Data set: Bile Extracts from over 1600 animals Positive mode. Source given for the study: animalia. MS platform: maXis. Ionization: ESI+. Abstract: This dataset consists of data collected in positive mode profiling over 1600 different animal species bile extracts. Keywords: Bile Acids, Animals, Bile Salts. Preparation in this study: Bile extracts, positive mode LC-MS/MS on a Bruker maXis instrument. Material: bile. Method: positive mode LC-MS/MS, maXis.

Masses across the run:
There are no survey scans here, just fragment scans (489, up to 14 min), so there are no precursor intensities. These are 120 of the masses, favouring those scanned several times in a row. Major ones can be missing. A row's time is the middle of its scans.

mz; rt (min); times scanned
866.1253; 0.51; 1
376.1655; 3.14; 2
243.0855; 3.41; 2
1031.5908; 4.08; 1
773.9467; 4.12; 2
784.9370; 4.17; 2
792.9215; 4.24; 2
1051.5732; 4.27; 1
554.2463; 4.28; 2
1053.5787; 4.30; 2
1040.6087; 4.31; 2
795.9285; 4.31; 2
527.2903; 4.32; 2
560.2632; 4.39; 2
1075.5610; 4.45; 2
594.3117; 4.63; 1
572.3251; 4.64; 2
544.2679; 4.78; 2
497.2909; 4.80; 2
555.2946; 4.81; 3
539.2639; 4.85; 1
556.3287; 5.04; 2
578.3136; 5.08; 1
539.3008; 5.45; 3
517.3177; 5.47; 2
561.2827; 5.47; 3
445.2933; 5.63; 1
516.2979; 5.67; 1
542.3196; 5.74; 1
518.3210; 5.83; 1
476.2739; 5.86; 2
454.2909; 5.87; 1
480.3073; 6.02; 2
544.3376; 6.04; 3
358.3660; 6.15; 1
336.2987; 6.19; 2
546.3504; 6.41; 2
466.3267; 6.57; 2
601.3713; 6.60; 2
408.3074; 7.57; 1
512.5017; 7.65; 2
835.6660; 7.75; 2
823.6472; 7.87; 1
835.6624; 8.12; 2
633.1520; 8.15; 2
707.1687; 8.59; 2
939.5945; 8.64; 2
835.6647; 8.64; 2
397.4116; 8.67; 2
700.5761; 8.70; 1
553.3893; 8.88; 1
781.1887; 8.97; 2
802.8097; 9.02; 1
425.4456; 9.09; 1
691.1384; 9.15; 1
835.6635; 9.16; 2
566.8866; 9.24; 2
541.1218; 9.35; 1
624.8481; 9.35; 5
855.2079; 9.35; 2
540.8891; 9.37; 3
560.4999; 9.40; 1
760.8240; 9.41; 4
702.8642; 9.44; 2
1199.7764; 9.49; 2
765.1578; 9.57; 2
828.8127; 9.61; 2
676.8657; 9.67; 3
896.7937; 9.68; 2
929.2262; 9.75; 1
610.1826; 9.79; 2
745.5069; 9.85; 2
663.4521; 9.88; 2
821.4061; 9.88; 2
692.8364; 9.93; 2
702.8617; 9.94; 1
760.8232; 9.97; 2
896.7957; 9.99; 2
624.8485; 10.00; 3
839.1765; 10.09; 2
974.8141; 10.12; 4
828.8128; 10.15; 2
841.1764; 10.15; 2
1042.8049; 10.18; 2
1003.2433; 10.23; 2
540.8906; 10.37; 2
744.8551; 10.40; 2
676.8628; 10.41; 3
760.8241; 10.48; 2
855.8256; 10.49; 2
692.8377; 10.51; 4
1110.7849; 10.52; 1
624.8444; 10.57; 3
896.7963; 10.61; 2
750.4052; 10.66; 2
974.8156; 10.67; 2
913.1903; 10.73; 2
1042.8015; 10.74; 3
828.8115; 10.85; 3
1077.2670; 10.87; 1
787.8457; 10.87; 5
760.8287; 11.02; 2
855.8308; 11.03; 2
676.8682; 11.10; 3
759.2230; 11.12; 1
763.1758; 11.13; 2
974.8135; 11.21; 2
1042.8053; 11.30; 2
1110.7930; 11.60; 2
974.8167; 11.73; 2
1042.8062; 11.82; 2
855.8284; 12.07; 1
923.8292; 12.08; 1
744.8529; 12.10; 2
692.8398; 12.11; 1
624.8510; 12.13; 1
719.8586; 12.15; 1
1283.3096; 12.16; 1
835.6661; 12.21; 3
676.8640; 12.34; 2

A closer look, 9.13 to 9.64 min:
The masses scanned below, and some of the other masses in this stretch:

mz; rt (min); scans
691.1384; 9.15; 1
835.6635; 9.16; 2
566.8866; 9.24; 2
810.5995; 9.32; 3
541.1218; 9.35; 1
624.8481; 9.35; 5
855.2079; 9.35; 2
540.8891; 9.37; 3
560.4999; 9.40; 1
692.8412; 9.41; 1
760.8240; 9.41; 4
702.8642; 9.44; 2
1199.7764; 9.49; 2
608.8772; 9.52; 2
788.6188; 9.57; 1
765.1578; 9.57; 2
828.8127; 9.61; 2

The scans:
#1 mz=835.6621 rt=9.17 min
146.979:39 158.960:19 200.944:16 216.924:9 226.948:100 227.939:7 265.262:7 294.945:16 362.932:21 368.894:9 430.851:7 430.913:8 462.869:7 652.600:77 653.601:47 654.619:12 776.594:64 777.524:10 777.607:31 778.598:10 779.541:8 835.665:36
Fragments: 777.607 C45H87NaO6P+, 776.594 C44H84NNaO6P+. Tentative composition C47H93N2NaO6P+.

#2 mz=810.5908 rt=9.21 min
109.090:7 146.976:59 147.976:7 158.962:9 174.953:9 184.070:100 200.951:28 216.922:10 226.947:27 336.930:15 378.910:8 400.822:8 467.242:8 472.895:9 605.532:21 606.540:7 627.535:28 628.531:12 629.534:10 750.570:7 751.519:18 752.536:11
Ion formula C46H85NO8P+; adduct and structure open. This scan alone may not settle the call.

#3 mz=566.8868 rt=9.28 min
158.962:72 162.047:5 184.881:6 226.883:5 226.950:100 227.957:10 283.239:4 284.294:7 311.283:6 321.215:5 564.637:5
Reads as salt cluster ion.

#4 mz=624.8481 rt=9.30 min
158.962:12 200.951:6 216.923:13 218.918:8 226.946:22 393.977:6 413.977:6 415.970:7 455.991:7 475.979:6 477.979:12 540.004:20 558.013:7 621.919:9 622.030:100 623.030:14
Reads as inorganic or metal-containing ion. This scan alone may not settle the call.

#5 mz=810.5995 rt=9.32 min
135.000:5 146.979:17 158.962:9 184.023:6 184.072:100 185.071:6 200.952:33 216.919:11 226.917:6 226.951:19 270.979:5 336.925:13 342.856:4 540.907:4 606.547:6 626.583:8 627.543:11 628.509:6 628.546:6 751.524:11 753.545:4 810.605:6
Assigned product ions: 751.524 C43H76O8P+, 606.547 C38H72NO4+, 184.072 C5H15NO4P+. Likely formula C46H84NO8P ([M+H]+, ion C46H85NO8P+).

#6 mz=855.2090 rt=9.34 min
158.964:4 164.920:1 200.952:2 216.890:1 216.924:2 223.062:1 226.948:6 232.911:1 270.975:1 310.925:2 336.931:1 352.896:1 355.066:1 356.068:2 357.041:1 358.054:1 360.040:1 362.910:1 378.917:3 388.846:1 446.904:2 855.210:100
Tentative composition C42H40NaO18+. This scan alone may not settle the call.

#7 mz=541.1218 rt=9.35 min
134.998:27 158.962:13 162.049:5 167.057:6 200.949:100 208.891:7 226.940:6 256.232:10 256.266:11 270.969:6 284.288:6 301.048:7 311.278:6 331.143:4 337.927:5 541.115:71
Reads as siloxane background ion. This scan alone may not settle the call.

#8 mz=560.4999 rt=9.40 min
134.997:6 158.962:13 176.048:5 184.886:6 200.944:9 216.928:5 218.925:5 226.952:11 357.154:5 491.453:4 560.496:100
Reads as inorganic or metal-containing ion.

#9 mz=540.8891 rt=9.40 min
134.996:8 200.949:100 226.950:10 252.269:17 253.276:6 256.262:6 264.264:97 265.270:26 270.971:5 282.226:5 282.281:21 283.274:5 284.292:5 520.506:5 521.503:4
Reads as inorganic or metal-containing ion. This scan alone may not settle the call.

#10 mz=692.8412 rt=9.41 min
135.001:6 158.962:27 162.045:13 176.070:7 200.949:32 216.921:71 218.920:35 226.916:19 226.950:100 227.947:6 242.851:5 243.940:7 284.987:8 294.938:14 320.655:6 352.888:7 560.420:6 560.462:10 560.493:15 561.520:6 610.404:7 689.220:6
Reads as inorganic or metal-containing ion.

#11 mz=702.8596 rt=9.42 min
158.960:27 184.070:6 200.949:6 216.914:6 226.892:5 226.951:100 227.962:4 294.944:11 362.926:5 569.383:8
Reads as salt cluster ion.

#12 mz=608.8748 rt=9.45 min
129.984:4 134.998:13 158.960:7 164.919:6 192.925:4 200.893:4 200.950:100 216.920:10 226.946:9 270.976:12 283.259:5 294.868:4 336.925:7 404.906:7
Reads as inorganic or metal-containing ion.

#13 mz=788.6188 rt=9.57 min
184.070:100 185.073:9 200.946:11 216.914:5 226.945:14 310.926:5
Ion formula C44H87NO8P+; adduct and structure open. This scan alone may not settle the call.

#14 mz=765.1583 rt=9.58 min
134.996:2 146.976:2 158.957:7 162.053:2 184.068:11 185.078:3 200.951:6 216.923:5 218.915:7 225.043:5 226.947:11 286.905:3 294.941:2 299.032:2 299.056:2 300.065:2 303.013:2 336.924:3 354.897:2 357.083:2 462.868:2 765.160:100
Reads as siloxane background ion. This scan alone may not settle the call.

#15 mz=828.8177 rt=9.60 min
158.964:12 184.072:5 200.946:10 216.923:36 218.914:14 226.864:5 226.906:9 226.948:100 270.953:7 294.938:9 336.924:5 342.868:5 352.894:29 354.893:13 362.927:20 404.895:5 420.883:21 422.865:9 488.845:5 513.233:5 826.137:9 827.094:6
Probably not a sample metabolite as such: salt cluster ion, C11H11O22ClNa13+.

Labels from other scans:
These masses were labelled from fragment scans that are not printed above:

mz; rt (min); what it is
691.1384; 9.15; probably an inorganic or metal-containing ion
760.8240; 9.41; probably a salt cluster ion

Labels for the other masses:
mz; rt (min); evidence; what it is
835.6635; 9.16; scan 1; tentatively C47H93N2NaO6P+
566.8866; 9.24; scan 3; probably a salt cluster ion
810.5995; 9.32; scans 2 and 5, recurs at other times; probably C46H84NO8P [M+H]+ (perhaps background, or a peak's tail)
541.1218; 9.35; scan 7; probably a siloxane background ion
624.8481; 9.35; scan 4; probably an inorganic or metal-containing ion
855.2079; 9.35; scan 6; tentatively C42H40NaO18+
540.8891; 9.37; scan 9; probably an inorganic or metal-containing ion
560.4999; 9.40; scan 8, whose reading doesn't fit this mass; not assigned
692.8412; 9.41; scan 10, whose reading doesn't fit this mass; not assigned
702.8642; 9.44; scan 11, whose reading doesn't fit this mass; not assigned
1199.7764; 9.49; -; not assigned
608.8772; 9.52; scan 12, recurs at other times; probably an inorganic or metal-containing ion (perhaps background, or a peak's tail)
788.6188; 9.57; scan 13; probably C44H87NO8P+
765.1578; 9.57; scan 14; probably a siloxane background ion
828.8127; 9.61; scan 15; probably a salt cluster ion